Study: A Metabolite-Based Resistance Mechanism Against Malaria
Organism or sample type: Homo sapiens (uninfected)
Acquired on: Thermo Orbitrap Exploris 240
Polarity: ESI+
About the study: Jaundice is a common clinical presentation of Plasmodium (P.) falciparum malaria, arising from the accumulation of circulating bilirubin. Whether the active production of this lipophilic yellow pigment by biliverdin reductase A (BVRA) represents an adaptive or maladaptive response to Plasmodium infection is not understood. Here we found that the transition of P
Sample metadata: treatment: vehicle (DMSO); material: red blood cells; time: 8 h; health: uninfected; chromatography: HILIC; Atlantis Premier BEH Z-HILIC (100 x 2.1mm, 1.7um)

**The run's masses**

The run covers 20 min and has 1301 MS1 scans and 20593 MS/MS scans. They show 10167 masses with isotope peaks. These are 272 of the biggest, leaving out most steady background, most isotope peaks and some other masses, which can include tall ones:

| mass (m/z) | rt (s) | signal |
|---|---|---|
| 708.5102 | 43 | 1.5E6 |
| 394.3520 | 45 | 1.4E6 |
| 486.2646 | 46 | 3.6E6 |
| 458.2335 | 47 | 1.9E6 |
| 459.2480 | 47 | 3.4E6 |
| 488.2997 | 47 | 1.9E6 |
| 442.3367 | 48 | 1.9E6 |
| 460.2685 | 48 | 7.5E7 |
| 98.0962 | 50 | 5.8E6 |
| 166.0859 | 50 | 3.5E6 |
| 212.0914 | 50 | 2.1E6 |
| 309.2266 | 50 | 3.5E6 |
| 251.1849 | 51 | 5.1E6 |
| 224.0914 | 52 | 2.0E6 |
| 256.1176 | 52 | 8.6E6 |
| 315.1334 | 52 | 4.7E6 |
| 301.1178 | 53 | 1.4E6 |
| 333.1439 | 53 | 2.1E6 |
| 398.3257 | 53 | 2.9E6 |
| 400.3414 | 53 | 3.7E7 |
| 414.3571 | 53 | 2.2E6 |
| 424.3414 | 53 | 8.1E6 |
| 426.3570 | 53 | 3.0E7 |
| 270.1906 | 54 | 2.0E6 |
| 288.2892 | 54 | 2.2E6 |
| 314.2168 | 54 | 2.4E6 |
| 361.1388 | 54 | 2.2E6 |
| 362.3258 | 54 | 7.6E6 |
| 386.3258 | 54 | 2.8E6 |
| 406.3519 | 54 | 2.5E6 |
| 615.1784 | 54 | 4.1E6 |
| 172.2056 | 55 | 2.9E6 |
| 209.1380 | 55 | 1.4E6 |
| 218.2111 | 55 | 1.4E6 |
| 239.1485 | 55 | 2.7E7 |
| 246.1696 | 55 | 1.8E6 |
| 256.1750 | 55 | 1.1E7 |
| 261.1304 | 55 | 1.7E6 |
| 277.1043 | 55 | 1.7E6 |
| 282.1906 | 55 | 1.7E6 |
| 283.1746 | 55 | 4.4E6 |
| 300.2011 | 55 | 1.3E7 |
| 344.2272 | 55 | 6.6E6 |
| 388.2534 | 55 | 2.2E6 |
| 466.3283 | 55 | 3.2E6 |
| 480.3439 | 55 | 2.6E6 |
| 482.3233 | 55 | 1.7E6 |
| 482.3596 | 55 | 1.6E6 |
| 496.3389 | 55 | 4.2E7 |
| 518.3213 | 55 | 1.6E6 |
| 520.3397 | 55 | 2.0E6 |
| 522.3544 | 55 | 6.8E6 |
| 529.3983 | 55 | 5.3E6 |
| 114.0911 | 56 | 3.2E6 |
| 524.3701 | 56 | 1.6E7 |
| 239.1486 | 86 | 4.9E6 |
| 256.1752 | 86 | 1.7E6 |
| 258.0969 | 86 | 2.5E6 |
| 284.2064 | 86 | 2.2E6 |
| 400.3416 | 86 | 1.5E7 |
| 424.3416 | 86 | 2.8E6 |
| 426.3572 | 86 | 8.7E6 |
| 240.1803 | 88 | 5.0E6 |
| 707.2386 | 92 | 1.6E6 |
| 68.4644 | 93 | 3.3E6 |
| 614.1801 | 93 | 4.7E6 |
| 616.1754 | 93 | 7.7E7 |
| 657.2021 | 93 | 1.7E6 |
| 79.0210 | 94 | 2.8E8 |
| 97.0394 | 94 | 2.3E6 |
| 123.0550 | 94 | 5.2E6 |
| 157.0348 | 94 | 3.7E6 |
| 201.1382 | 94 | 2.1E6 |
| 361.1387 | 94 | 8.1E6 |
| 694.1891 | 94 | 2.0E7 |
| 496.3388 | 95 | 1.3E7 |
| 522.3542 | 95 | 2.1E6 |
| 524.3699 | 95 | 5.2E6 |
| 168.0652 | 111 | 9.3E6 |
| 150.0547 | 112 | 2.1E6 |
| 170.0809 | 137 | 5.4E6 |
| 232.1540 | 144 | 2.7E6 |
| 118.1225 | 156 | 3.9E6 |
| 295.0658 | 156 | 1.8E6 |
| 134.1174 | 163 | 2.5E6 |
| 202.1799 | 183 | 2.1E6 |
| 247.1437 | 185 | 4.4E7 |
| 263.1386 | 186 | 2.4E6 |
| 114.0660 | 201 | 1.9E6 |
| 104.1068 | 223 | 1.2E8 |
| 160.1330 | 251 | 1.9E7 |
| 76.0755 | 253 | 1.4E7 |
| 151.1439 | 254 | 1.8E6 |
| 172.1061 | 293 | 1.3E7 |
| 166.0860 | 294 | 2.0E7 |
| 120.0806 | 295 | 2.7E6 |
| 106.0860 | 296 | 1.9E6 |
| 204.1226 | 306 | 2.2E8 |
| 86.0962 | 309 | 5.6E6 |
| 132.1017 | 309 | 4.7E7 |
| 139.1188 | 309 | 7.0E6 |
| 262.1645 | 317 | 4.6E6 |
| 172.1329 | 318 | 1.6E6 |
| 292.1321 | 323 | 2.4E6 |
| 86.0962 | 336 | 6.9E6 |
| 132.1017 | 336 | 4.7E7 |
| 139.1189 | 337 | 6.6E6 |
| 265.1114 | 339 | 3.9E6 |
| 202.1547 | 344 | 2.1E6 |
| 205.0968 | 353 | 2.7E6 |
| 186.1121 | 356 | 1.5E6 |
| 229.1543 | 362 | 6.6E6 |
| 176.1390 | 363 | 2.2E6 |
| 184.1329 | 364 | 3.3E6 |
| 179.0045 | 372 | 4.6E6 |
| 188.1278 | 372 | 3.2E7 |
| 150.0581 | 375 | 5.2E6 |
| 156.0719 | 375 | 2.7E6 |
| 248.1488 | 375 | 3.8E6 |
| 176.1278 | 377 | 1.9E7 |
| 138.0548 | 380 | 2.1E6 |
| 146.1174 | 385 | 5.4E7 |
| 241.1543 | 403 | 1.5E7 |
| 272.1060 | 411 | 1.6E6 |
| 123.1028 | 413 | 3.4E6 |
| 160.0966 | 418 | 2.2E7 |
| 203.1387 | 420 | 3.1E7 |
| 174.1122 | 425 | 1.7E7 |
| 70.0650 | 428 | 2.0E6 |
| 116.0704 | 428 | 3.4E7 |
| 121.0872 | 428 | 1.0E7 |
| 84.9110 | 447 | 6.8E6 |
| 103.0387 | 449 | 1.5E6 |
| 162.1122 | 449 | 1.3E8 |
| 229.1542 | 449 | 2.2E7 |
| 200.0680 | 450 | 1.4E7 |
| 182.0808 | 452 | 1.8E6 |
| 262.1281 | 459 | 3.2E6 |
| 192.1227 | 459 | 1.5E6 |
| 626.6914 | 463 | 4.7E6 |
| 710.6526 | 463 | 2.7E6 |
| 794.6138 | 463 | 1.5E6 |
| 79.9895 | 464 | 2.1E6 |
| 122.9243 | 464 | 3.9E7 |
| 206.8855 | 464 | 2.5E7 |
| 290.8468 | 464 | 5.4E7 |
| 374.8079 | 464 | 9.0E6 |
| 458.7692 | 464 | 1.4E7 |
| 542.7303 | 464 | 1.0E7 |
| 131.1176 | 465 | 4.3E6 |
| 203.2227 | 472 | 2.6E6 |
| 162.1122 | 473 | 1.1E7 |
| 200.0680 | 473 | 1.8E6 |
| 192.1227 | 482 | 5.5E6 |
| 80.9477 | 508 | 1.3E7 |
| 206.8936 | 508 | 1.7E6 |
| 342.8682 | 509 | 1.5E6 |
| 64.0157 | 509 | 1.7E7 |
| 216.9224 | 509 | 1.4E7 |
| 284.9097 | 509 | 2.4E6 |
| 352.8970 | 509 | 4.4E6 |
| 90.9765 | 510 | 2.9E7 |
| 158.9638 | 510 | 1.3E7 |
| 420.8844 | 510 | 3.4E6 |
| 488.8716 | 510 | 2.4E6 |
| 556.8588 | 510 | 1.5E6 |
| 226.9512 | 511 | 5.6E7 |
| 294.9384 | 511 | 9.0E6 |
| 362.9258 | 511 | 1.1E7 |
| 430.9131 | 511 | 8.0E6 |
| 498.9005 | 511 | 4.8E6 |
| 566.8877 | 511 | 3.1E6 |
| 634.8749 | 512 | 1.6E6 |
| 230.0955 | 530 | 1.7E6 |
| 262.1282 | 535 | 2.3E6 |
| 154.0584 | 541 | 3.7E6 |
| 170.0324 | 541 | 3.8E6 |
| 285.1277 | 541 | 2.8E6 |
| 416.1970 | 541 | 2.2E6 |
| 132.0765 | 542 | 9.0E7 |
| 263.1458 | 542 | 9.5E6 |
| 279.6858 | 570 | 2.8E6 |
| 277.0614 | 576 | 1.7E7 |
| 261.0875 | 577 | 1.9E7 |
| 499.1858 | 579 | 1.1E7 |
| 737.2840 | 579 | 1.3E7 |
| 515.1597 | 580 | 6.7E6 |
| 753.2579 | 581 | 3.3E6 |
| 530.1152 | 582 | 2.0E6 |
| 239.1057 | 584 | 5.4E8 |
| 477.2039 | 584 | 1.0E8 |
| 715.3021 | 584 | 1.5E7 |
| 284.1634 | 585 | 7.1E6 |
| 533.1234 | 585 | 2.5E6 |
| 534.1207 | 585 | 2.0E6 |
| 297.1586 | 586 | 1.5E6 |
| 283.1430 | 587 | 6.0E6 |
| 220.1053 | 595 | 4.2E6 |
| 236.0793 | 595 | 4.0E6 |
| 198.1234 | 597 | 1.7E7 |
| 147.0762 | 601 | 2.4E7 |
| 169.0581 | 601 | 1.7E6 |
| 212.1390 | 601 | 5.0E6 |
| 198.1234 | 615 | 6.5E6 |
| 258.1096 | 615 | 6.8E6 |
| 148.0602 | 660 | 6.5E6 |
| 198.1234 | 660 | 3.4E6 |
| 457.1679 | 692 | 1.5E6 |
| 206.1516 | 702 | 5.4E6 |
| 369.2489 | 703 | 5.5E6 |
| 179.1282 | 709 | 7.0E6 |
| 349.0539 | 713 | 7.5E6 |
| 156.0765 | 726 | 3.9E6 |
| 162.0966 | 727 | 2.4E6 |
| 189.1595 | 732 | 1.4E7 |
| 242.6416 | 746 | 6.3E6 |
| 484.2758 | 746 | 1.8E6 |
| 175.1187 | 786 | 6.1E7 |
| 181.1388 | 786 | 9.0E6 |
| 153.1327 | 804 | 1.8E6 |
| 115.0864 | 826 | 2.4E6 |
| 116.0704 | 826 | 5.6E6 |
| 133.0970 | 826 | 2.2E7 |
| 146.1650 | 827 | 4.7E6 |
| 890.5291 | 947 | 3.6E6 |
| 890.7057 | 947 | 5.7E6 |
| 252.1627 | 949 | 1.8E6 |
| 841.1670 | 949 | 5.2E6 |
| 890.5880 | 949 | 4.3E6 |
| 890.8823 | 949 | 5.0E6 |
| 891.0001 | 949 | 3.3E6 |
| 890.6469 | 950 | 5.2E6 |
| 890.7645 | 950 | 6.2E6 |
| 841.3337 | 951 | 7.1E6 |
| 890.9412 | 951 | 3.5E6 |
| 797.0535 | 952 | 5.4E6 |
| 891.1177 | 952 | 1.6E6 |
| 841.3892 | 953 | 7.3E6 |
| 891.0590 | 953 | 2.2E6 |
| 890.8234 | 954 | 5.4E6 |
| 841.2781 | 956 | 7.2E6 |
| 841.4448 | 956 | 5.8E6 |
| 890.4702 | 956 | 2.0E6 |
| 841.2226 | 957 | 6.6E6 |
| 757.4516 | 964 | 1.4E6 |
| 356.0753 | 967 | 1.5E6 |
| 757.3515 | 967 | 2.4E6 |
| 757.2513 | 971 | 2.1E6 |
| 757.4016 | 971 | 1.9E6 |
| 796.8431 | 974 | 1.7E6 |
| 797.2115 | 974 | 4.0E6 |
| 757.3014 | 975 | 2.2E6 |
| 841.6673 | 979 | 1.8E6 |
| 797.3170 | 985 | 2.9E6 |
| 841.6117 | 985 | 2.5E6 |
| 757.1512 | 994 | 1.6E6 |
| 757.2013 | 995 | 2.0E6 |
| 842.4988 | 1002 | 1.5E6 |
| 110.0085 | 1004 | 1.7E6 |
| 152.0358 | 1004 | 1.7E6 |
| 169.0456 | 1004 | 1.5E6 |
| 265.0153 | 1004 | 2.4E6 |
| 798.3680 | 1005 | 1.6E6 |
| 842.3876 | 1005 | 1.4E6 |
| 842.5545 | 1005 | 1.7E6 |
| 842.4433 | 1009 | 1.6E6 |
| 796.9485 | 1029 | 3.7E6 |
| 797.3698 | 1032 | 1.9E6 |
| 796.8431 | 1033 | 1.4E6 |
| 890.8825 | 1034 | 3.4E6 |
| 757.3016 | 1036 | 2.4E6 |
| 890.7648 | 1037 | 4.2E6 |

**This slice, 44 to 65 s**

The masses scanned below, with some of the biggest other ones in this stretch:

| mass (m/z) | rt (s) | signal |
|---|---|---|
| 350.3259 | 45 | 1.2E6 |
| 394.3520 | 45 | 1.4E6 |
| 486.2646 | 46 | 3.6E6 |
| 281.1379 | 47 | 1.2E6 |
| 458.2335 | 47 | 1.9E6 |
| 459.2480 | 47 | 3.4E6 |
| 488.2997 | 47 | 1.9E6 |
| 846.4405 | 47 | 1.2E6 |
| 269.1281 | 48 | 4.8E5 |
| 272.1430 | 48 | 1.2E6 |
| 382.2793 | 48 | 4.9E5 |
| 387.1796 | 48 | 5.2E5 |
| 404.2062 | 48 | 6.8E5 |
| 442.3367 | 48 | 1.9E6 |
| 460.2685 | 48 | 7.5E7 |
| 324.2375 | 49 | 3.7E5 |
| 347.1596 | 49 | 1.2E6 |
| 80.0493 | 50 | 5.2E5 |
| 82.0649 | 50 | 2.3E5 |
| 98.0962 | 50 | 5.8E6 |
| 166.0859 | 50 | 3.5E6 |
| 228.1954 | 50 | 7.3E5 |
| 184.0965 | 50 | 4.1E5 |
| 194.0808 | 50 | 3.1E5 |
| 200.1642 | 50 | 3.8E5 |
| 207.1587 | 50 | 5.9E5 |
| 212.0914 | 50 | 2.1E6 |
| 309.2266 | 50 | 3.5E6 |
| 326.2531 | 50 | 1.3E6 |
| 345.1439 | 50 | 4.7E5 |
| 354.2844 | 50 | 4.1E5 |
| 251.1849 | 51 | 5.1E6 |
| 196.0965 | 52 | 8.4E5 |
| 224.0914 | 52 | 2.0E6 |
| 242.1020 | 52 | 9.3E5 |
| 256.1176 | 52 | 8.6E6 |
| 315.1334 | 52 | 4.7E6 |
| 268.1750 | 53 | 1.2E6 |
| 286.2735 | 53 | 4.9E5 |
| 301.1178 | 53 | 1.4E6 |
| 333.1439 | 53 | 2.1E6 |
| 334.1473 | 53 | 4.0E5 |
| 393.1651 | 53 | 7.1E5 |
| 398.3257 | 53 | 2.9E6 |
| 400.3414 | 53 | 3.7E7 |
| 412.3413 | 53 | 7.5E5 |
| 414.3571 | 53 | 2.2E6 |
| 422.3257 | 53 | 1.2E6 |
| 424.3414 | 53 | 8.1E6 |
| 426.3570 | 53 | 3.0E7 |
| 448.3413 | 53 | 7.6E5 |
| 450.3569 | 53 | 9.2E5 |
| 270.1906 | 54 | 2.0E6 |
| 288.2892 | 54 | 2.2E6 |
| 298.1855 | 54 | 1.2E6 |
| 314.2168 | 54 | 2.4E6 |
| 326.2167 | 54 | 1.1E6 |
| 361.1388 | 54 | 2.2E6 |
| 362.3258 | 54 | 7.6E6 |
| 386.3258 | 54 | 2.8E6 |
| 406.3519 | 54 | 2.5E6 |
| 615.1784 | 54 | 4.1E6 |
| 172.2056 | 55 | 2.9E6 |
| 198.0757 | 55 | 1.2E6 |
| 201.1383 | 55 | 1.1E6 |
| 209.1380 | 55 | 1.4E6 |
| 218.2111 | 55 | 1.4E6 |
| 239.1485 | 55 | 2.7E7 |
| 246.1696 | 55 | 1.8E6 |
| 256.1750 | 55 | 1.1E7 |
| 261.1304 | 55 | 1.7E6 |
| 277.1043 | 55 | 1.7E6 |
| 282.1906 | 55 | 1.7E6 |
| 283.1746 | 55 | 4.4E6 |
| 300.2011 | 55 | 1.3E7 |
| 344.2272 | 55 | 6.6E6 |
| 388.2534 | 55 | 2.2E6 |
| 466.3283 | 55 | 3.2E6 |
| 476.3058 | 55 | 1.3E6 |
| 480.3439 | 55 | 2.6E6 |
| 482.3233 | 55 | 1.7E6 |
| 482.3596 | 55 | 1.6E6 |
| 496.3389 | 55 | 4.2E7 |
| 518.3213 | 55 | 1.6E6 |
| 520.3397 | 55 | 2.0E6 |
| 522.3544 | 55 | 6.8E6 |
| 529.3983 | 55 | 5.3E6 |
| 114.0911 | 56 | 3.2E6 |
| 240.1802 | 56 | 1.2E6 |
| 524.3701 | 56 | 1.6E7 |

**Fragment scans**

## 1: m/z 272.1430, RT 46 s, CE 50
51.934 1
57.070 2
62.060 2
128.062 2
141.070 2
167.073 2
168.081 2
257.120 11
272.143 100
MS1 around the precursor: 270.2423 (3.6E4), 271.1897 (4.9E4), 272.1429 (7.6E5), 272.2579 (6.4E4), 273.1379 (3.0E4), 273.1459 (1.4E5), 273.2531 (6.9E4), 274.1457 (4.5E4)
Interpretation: Formula C20H17N ([M+H]+), rings plus double bonds: 13. No structure assigned.
Assigned peaks: 57.070 = C4H9+ | 128.062 = C10H8+• | 141.070 = C11H9+ | 167.073 = C12H9N+• | 168.081 = C12H10N+ | 257.120 = C19H15N+• | 272.143 = C20H18N+ precursor

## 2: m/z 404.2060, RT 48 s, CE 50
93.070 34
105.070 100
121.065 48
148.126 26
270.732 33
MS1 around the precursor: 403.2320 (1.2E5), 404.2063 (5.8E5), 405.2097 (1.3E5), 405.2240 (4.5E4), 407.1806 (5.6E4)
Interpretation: The ion is C22H30NO6+. (p = 0.93).
Assigned peaks: 93.070 = C7H9+ | 105.070 = C8H9+ | 121.065 = C8H9O+

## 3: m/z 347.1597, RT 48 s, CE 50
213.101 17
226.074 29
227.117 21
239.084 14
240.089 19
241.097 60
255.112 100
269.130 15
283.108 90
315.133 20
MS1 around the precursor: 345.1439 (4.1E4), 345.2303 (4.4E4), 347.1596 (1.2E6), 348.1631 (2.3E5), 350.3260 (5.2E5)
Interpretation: The ion is C18H23N2O5+. (p = 0.95).
Assigned peaks: 213.101 = C13H13N2O+ | 226.074 = C13H10N2O2+• | 227.117 = C14H15N2O+ | 240.089 = C14H12N2O2+• | 241.097 = C14H13N2O2+ | 255.112 = C15H15N2O2+ loss of C3H8O3 | 283.108 = C16H15N2O3+ | 315.133 = C17H19N2O4+ loss of CH4O

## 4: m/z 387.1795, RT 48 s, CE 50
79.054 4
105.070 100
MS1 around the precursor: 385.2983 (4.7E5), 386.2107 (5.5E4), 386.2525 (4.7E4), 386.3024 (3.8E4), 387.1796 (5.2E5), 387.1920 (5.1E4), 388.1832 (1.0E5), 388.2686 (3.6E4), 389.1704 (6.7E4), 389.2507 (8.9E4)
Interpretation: Tentatively Cc1ccc(C2OC3COC(c4ccc(C)cc4)OC3C(C(O)CO)O2)cc1 (C22H26O6, [M+H]+). (p = 0.59).
Assigned peaks: 105.070 = C8H9+
Chance of each structure for C22H26O6 [M+H]+: Cc1ccc(C2OC3COC(c4ccc(C)cc4)OC3C(C(O)CO)O2)cc1, p=59% | not listed, p=41%

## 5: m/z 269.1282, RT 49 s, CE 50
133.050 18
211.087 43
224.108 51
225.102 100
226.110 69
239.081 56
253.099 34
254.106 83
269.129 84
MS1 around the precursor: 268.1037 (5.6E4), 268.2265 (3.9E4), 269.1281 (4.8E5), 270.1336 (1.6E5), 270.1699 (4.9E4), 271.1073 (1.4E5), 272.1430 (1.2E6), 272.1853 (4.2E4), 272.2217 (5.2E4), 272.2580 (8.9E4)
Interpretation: Ion C16H17N2O2+, likely [M+H]+ of C16H16N2O2; structure open. (p = 0.92).
Assigned peaks: 211.087 = C13H11N2O+ loss of C3H6O | 224.108 = C15H14NO+ loss of CH3NO | 225.102 = C14H13N2O+ loss of C2H4O | 226.110 = C14H14N2O+• | 239.081 = C14H11N2O2+ loss of C2H6 | 269.129 = C16H17N2O2+ precursor
Chance of each structure for C16H16N2O2 [M+H]+: C=C1C=C(C)c2cc3c(C)cc(O)nc3c(O)c2N1C, p=24% | CC1=C(C)CC2=C(C1)C(=O)c1nc(C)c(C)nc1C2=O, p=9% | CC1(C)C(=O)Nc2cc3c4c([nH]c3cc21)C(=O)CCC4 (in silico), p=3% | not listed, p=64%

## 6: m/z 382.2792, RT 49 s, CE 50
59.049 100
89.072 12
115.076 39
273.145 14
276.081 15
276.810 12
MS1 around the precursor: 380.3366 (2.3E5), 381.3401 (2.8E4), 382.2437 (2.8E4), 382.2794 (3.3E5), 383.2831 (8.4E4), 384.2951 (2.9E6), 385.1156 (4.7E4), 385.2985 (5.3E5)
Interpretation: Tentative composition C18H40NO7+. (p = 0.73).
Assigned peaks: 59.049 = C3H7O+ | 115.076 = C6H11O2+
Chance of each structure for C18H36O7 [M+NH4]+: CCOCCOC(CC(CC)OCCOC)OCCCCCC(=O)O, p=11% | not listed, p=89%

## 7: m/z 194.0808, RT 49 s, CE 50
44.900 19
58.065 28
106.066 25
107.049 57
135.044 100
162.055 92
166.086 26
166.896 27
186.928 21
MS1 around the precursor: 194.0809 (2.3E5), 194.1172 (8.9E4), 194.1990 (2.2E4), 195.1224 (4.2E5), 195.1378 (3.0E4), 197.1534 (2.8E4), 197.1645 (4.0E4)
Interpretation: The ion is C10H12NO3+. (p = 0.98).
Assigned peaks: 58.065 = C3H8N+ | 106.066 = C7H8N+ loss of C3H4O3 | 107.049 = C7H7O+ loss of C3H5NO2 | 135.044 = C8H7O2+ loss of C2H5NO | 162.055 = C9H8NO2+ loss of CH4O | 166.086 = C9H12NO2+ loss of CO

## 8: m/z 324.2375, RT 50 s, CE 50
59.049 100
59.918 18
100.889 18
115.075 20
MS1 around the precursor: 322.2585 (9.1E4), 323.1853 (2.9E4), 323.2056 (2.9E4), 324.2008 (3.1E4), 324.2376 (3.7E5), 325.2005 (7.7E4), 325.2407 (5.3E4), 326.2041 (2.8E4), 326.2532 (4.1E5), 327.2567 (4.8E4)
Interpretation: The ion is C15H34NO6+. (p = 0.95).
Assigned peaks: 59.049 = C3H7O+ | 115.075 = C6H11O2+

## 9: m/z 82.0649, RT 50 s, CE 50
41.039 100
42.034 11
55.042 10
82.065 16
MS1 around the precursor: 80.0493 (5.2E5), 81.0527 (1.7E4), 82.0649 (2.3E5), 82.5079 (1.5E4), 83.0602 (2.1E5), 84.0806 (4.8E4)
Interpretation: The ion is C5H8N+. (p = 0.95).
Assigned peaks: 41.039 = C3H5+ loss of C2H3N | 42.034 = C2H4N+ loss of C3H4 | 82.065 = C5H8N+ precursor

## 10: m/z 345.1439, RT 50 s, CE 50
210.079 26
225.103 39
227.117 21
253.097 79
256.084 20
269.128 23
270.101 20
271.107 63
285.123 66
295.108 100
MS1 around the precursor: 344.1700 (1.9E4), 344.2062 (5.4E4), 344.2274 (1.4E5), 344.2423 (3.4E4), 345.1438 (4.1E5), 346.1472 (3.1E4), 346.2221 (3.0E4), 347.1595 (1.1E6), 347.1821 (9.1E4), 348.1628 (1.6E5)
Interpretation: Ion C18H21N2O5+, likely [M+H]+ of C18H20N2O5; structure open. (p = 0.97).
Assigned peaks: 210.079 = C13H10N2O+• | 227.117 = C14H15N2O+ | 253.097 = C15H13N2O2+ loss of C3H8O3 | 256.084 = C14H12N2O3+• | 269.128 = C16H17N2O2+ loss of C2H4O3 | 271.107 = C15H15N2O3+ loss of C3H6O2 | 285.123 = C16H17N2O3+ loss of C2H4O2 | 295.108 = C17H15N2O3+

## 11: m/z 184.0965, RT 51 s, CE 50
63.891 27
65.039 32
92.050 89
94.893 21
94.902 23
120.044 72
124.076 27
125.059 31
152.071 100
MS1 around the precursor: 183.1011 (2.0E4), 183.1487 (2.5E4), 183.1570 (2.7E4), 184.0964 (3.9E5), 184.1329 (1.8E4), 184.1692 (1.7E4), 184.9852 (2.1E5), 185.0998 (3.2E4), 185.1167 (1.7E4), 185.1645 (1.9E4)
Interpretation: The ion is C9H14NO3+. Possibly formed in the source. (p = 1.00).
Assigned peaks: 65.039 = C5H5+ | 92.050 = C6H6N+ loss of C3H8O3 | 120.044 = C7H6NO+ | 124.076 = C7H10NO+ loss of C2H4O2 | 125.059 = C7H9O2+ loss of C2H5NO | 152.071 = C8H10NO2+ loss of CH4O

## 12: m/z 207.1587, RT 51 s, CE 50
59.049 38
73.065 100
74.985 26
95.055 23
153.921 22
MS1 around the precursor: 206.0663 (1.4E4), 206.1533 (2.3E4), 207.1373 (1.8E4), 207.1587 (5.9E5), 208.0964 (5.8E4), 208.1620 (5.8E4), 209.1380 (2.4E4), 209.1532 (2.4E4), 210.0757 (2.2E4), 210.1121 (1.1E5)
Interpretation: The ion is C10H23O4+. (p = 0.99). Class: Organooxygen compounds.
Assigned peaks: 59.049 = C3H7O+ | 73.065 = C4H9O+
Chance of each structure for C10H22O4 [M+H]+: COCC(C)OCC(C)OCC(C)O, p=15% | not listed, p=85%

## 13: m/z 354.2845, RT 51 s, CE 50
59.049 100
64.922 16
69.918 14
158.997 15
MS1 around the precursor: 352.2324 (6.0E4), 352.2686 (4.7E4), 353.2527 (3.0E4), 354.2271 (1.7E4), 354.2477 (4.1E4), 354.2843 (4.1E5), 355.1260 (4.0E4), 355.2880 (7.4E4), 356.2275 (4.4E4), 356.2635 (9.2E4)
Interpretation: Tentative composition C17H40NO6+. (p = 0.52).
Assigned peaks: 59.049 = C3H7O+

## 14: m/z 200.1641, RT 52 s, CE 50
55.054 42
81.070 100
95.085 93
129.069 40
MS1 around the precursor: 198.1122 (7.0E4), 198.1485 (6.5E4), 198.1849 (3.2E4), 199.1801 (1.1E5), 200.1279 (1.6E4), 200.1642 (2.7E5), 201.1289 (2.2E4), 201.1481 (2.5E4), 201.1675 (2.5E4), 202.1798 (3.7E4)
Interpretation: The ion is C11H22NO2+. (p = 1.00).
Assigned peaks: 55.054 = C4H7+ | 81.070 = C6H9+ | 95.085 = C7H11+

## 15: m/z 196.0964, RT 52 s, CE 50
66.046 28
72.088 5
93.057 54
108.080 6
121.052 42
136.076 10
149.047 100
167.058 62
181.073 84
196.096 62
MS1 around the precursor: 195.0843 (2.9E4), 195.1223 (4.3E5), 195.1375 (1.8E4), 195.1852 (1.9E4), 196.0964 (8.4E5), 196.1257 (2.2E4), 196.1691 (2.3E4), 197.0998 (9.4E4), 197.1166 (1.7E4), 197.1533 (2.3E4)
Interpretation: Ion C10H14NO3+, likely [M+H]+ of C10H13NO3; structure open. (p = 0.78). Class: Benzene and substituted derivatives.
Assigned peaks: 93.057 = C6H7N+• | 108.080 = C7H10N+ loss of C3H4O3 | 121.052 = C7H7NO+• | 136.076 = C8H10NO+ loss of C2H4O2 | 149.047 = C8H7NO2+• | 167.058 = C8H9NO3+• | 181.073 = C9H11NO3+• | 196.096 = C10H14NO3+ precursor
Chance of each structure for C10H13NO3 [M+H]+: Damascenine, CNc1c(OC)cccc1C(=O)OC, p=22% | not listed, p=78%

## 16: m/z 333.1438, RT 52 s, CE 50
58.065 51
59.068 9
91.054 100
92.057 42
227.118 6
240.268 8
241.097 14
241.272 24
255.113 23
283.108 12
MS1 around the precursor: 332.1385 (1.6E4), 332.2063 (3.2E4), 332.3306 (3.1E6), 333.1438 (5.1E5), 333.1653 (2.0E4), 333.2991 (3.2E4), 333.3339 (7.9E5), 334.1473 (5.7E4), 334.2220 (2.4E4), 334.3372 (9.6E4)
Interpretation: The ion is C17H21N2O5+. Another ion of the same compound would help confirm this. (p = 0.97).
Assigned peaks: 58.065 = C3H8N+ | 91.054 = C7H7+ | 227.118 = C14H15N2O+ | 241.097 = C14H13N2O2+ loss of C3H8O3 | 255.113 = C15H15N2O2+ loss of C2H6O3 | 283.108 = C16H15N2O3+

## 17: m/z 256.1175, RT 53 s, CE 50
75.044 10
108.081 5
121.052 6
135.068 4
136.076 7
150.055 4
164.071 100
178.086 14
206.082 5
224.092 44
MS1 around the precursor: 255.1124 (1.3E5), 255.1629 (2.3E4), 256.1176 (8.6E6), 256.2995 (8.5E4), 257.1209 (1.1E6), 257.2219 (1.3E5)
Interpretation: The ion is C12H18NO5+. (p = 1.00).
Assigned peaks: 75.044 = C3H7O2+ | 108.081 = C7H10N+ | 136.076 = C8H10NO+ | 164.071 = C9H10NO2+ loss of C3H8O3 | 178.086 = C10H12NO2+ loss of C2H6O3 | 206.082 = C11H12NO3+ | 224.092 = C11H14NO4+ loss of CH4O

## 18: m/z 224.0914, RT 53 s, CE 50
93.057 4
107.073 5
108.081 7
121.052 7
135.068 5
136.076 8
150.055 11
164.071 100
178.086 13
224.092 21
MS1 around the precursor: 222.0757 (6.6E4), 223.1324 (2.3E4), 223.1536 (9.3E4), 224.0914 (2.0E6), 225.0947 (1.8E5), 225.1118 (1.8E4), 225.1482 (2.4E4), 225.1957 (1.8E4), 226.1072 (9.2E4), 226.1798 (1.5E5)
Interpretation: Appears at about the same time as scan 17, which has this ion among its fragments, so it may be a piece formed before the scan. Without that clue: The ion is C11H14NO4+. (p = 0.99).
Assigned peaks: 108.081 = C7H10N+ | 136.076 = C8H10NO+ loss of C3H4O3 | 150.055 = C8H8NO2+ loss of C3H6O2 | 164.071 = C9H10NO2+ loss of C2H4O2 | 178.086 = C10H12NO2+ loss of CH2O2 | 224.092 = C11H14NO4+ precursor

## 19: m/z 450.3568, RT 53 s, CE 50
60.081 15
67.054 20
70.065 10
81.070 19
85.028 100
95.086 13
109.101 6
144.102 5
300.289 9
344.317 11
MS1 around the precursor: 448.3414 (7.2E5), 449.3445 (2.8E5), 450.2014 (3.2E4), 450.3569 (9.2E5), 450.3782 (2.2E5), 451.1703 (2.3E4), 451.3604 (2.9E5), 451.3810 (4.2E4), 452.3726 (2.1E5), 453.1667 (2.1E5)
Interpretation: The ion is C27H48NO4+. (p = 1.00). Class: Fatty Acyls.
Assigned peaks: 60.081 = C3H10N+ | 67.054 = C5H7+ | 70.065 = C4H8N+ | 81.070 = C6H9+ | 85.028 = C4H5O2+ | 95.086 = C7H11+ | 109.101 = C8H13+ | 144.102 = C7H14NO2+ | 300.289 = C18H38NO2+

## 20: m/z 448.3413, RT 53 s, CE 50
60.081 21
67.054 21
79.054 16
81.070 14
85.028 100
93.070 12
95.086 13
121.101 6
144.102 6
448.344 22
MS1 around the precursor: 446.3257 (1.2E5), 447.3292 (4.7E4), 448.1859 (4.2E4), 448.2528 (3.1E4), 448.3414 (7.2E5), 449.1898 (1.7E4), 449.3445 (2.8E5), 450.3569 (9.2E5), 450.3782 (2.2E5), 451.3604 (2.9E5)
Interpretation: The ion is C27H46NO4+. (p = 1.00). Class: Fatty Acyls.
Assigned peaks: 60.081 = C3H10N+ | 67.054 = C5H7+ | 79.054 = C6H7+ | 81.070 = C6H9+ | 85.028 = C4H5O2+ | 93.070 = C7H9+ | 95.086 = C7H11+ | 121.101 = C9H13+ | 144.102 = C7H14NO2+ | 448.344 = C27H46NO4+ precursor

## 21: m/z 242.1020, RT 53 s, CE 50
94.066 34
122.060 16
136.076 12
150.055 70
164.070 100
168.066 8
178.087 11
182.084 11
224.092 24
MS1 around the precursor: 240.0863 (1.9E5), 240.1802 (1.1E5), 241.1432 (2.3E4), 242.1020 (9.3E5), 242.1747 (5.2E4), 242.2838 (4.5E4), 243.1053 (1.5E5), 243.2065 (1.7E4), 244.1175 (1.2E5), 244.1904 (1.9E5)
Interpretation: The ion is C11H16NO5+. (p = 1.00).
Assigned peaks: 94.066 = C6H8N+ | 122.060 = C7H8NO+ | 136.076 = C8H10NO+ | 150.055 = C8H8NO2+ loss of C3H8O3 | 164.070 = C9H10NO2+ loss of C2H6O3 | 224.092 = C11H14NO4+ loss of H2O

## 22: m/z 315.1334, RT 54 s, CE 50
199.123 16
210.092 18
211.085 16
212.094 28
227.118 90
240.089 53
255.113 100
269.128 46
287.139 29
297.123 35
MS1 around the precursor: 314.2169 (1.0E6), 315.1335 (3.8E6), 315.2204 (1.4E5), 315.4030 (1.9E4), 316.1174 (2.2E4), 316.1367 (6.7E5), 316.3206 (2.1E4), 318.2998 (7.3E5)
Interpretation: Ion C17H19N2O4+, likely [M+H]+ of C17H18N2O4; structure open. (p = 0.94).
Assigned peaks: 199.123 = C13H15N2+ | 210.092 = C14H12NO+ | 212.094 = C13H12N2O+• | 227.118 = C14H15N2O+ loss of C3H4O3 | 240.089 = C14H12N2O2+• | 255.113 = C15H15N2O2+ loss of C2H4O2 | 269.128 = C16H17N2O2+ loss of CH2O2 | 287.139 = C16H19N2O3+ loss of CO | 297.123 = C17H17N2O3+ loss of H2O

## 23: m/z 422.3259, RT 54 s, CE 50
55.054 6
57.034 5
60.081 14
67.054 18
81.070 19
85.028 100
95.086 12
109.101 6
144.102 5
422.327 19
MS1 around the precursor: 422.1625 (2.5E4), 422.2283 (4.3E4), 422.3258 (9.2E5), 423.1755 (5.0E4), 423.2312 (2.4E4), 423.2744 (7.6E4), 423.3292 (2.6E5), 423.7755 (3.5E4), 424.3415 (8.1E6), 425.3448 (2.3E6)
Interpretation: The ion is C25H44NO4+. (p = 1.00). Class: Fatty Acyls.
Assigned peaks: 55.054 = C4H7+ | 57.034 = C3H5O+ | 60.081 = C3H10N+ | 67.054 = C5H7+ | 81.070 = C6H9+ | 85.028 = C4H5O2+ | 95.086 = C7H11+ | 109.101 = C8H13+ | 144.102 = C7H14NO2+ | 422.327 = C25H44NO4+ precursor

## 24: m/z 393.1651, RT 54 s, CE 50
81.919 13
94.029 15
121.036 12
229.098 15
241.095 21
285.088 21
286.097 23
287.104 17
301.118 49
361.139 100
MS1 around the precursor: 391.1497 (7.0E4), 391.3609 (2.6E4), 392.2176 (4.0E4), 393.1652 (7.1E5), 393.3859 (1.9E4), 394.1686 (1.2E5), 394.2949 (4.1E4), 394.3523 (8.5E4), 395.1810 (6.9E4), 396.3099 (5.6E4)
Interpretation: Tentative composition C19H25N2O7+. Another ion of the same compound would help confirm this. (p = 0.57).
Assigned peaks: 94.029 = C5H4NO+ | 229.098 = C13H13N2O2+ | 241.095 = C11H15NO5+• | 301.118 = C16H17N2O4+ loss of C3H8O3 | 361.139 = C18H21N2O6+ loss of CH4O

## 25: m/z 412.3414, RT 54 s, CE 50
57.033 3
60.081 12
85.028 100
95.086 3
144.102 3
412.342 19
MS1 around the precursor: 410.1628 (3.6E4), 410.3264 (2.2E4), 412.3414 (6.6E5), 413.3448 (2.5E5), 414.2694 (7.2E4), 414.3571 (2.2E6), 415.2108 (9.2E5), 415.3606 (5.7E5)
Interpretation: The ion is C24H46NO4+. (p = 1.00). Class: Fatty Acyls.
Assigned peaks: 60.081 = C3H10N+ | 85.028 = C4H5O2+ | 412.342 = C24H46NO4+ precursor

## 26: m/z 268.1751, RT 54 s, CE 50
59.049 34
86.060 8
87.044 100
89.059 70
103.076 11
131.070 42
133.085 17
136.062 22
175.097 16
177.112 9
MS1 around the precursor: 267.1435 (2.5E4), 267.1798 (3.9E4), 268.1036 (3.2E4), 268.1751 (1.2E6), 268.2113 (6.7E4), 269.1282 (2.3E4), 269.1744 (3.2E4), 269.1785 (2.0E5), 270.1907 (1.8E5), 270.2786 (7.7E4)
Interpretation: The ion is C11H26NO6+. (p = 0.99).
Assigned peaks: 59.049 = C3H7O+ | 87.044 = C4H7O2+ | 89.059 = C4H9O2+ | 103.076 = C5H11O2+ | 131.070 = C6H11O3+ | 133.085 = C6H13O3+ | 175.097 = C8H15O4+ | 177.112 = C8H17O4+ loss of C3H9NO2

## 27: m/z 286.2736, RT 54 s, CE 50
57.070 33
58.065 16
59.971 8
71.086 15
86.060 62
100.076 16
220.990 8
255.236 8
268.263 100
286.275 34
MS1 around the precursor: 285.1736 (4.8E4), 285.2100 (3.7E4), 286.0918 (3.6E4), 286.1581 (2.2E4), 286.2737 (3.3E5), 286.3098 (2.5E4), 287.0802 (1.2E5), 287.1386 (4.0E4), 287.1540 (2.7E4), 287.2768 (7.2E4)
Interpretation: Ion C17H36NO2+, likely [M+H]+ of C17H35NO2; structure open. (p = 0.88).
Assigned peaks: 57.070 = C4H9+ | 58.065 = C3H8N+ | 71.086 = C5H11+ | 86.060 = C4H8NO+ | 100.076 = C5H10NO+ | 268.263 = C17H34NO+ loss of H2O | 286.275 = C17H36NO2+ precursor

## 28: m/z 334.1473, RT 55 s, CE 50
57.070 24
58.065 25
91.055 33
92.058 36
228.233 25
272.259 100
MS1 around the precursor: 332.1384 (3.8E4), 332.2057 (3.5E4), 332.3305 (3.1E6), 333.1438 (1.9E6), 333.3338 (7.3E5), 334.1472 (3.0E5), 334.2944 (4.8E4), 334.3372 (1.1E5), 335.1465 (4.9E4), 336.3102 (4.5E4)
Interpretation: Tentative composition C17H21N2O5+. The selected precursor is its M+1 isotope peak.

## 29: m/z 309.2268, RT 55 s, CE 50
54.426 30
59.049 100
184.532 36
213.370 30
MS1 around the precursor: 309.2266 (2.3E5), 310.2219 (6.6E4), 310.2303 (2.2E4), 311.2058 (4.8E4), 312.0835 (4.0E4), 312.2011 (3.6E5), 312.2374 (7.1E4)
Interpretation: Likely PPG (5), CC(O)COC(C)COC(C)COC(C)COC(C)CO (C15H32O6, [M+H]+). (p = 0.77). Class: Organooxygen compounds. A better scan would help confirm this.
Assigned peaks: 59.049 = C3H7O+
Chance of each structure for C15H32O6 [M+H]+: PPG (5), CC(O)COC(C)COC(C)COC(C)COC(C)CO, p=77% | CC(O)COC(C)COCC(C)OCC(C)OCC(C)O, p=7% | CC(O)COCC(C)OC(C)COCC(C)OC(C)CO, p=3% | not listed, p=13%

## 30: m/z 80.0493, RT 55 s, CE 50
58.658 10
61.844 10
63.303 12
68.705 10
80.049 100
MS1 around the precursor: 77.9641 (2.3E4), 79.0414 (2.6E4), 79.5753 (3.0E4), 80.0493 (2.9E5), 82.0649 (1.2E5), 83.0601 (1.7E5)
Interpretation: Tentative composition C5H6N+. Possibly formed in the source.

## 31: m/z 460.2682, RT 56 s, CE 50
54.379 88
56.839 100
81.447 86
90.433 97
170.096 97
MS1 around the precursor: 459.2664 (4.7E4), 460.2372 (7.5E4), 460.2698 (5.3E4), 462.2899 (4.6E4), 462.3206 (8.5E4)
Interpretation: Tentative composition C26H38NO6+. A better scan would help confirm this. Much of the strong signal is not assigned to this ion. The spectrum may be mixed.

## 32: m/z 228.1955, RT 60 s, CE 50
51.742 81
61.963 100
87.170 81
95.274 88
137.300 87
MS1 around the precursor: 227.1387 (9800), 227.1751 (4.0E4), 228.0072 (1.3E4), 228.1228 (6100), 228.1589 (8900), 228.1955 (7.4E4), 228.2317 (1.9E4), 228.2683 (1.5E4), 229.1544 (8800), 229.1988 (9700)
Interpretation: Tentative composition C13H26NO2+. A better scan would help confirm this. Much of the strong signal is not assigned to this ion.

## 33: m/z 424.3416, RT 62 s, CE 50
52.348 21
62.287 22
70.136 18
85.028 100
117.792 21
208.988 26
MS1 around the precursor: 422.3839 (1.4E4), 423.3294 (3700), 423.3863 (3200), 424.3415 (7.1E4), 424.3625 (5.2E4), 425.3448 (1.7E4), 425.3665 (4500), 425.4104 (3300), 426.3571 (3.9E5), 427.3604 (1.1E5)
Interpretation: Tentative composition C25H46NO4+. A better scan would help confirm this. Much of the strong signal is not assigned to this ion.

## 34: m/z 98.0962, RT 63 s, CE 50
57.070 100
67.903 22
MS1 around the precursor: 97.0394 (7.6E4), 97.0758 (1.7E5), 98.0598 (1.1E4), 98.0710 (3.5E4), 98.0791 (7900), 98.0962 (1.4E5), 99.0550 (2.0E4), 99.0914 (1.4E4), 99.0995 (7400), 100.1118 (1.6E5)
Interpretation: The ion is C6H12N+. A better scan would help confirm this. (p = 0.97).
Assigned peaks: 57.070 = C4H9+ loss of C2H3N

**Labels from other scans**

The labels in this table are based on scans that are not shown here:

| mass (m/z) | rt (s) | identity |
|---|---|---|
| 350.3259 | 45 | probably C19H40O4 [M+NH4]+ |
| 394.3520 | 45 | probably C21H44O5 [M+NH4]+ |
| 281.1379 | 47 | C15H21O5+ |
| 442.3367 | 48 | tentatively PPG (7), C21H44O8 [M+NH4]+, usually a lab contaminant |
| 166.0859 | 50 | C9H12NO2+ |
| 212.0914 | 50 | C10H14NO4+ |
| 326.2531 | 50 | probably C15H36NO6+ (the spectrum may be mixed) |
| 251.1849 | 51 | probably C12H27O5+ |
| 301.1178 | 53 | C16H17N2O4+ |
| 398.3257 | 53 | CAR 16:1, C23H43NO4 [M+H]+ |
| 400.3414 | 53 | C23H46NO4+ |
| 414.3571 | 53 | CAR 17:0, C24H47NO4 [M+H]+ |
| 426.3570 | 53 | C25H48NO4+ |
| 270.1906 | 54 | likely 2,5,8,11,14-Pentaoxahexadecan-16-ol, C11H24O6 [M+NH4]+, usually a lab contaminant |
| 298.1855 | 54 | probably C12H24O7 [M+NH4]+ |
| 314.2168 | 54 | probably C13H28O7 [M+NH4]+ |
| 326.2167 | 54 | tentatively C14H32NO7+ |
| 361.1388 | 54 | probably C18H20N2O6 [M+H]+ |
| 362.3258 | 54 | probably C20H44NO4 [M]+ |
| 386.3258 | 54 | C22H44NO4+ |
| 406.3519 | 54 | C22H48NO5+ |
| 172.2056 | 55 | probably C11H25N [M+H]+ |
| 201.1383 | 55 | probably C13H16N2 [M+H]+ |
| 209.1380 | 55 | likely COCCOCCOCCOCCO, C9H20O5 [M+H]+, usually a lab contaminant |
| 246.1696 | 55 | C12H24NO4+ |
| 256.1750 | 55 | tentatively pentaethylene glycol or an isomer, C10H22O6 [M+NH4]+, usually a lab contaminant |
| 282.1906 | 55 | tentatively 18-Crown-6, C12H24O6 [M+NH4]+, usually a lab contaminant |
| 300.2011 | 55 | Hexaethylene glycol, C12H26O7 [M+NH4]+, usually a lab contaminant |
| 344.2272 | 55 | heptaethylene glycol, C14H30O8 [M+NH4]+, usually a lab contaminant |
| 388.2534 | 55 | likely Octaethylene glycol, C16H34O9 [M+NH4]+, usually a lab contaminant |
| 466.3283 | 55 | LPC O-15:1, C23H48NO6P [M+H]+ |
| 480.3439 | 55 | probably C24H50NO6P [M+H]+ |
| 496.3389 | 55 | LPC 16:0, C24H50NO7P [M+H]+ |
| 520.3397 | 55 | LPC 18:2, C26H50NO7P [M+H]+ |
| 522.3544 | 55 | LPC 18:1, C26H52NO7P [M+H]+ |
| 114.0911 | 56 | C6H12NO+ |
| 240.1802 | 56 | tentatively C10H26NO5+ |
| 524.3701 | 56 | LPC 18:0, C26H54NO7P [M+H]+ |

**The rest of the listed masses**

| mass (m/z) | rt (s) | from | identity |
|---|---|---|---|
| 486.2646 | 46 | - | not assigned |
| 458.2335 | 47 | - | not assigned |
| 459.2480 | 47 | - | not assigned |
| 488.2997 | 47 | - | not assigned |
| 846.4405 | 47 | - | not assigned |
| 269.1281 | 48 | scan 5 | probably C16H16N2O2 [M+H]+ |
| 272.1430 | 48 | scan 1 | probably C20H17N [M+H]+ |
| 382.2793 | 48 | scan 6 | tentatively C18H40NO7+ |
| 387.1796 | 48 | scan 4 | tentatively Cc1ccc(C2OC3COC(c4ccc(C)cc4)OC3C(C(O)CO)O2)cc1, C22H26O6 [M+H]+ |
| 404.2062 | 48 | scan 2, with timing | probably [M+NH4]+ of the molecule that gives 387.1796 (C22H26O6) |
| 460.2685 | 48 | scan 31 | tentatively C26H38NO6+ (the spectrum may be mixed) |
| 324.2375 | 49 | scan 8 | C15H34NO6+ |
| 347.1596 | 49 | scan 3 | C18H23N2O5+ |
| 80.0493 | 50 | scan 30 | tentatively C5H6N+ |
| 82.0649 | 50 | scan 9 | C5H8N+ |
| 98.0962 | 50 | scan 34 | probably C6H12N+ |
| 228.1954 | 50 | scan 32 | tentatively C13H26NO2+ (the spectrum may be mixed) |
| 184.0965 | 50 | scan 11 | C9H14NO3+ |
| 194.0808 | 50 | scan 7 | C10H12NO3+ |
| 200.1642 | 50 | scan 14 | C11H22NO2+ |
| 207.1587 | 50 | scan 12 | C10H23O4+ |
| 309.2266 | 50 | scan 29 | likely PPG (5), C15H32O6 [M+H]+, usually a lab contaminant |
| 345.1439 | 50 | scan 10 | probably C18H20N2O5 [M+H]+ |
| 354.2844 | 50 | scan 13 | tentatively C17H40NO6+ |
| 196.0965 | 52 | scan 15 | probably C10H13NO3 [M+H]+ |
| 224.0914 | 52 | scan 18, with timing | C11H14NO4+, probably an in-source fragment of the molecule that gives 256.1176 (C12H18NO5+) |
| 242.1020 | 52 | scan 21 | C11H16NO5+ |
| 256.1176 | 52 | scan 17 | C12H18NO5+ |
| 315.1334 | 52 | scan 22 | probably C17H18N2O4 [M+H]+ |
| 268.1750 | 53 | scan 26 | C11H26NO6+ |
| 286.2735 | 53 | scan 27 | probably C17H35NO2 [M+H]+ |
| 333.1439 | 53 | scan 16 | probably C17H21N2O5+ |
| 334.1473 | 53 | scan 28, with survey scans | probably an isotope peak of 333.1439 |
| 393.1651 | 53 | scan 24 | tentatively C19H25N2O7+ |
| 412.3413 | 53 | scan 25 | C24H46NO4+ |
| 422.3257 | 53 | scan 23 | C25H44NO4+ |
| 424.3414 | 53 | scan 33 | tentatively C25H46NO4+ (the spectrum may be mixed) |
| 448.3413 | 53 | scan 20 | C27H46NO4+ |
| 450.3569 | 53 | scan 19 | C27H48NO4+ |
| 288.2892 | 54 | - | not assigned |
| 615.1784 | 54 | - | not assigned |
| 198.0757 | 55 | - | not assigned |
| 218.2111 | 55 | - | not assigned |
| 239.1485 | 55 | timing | probably [M+H]+ of the molecule that gives 256.1750 (tentatively pentaethylene glycol or an isomer), usually a lab contaminant |
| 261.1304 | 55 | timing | probably [M+Na]+ of the molecule that gives 256.1750 (tentatively pentaethylene glycol or an isomer), usually a lab contaminant |
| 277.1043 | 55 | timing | probably [M+K]+ of the molecule that gives 256.1750 (tentatively pentaethylene glycol or an isomer), usually a lab contaminant |
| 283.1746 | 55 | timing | probably [M+H]+ of the molecule that gives 300.2011 (Hexaethylene glycol), usually a lab contaminant |
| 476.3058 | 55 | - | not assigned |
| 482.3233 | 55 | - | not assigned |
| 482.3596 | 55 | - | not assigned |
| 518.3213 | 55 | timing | probably [M+Na]+ of the molecule that gives 496.3389 (LPC 16:0) |
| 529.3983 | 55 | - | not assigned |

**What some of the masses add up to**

- At 48 s, 2 masses probably come from one molecule, tentatively Cc1ccc(C2OC3COC(c4ccc(C)cc4)OC3C(C(O)CO)O2)cc1 (C22H26O6): 387.1796 [M+H]+ and 404.2062 [M+NH4]+.
- At 55 s, 2 masses probably come from one molecule, LPC 16:0 (C24H50NO7P): 496.3389 [M+H]+ and 518.3213 [M+Na]+.
- At 55 s, 2 masses probably come from one molecule, Hexaethylene glycol (C12H26O7), usually a lab contaminant: 300.2011 [M+NH4]+ and 283.1746 [M+H]+.
- At 55 s, 4 masses probably come from one molecule, tentatively pentaethylene glycol or an isomer (C10H22O6), usually a lab contaminant: 256.1750 [M+NH4]+, 239.1485 [M+H]+, 261.1304 [M+Na]+ and 277.1043 [M+K]+.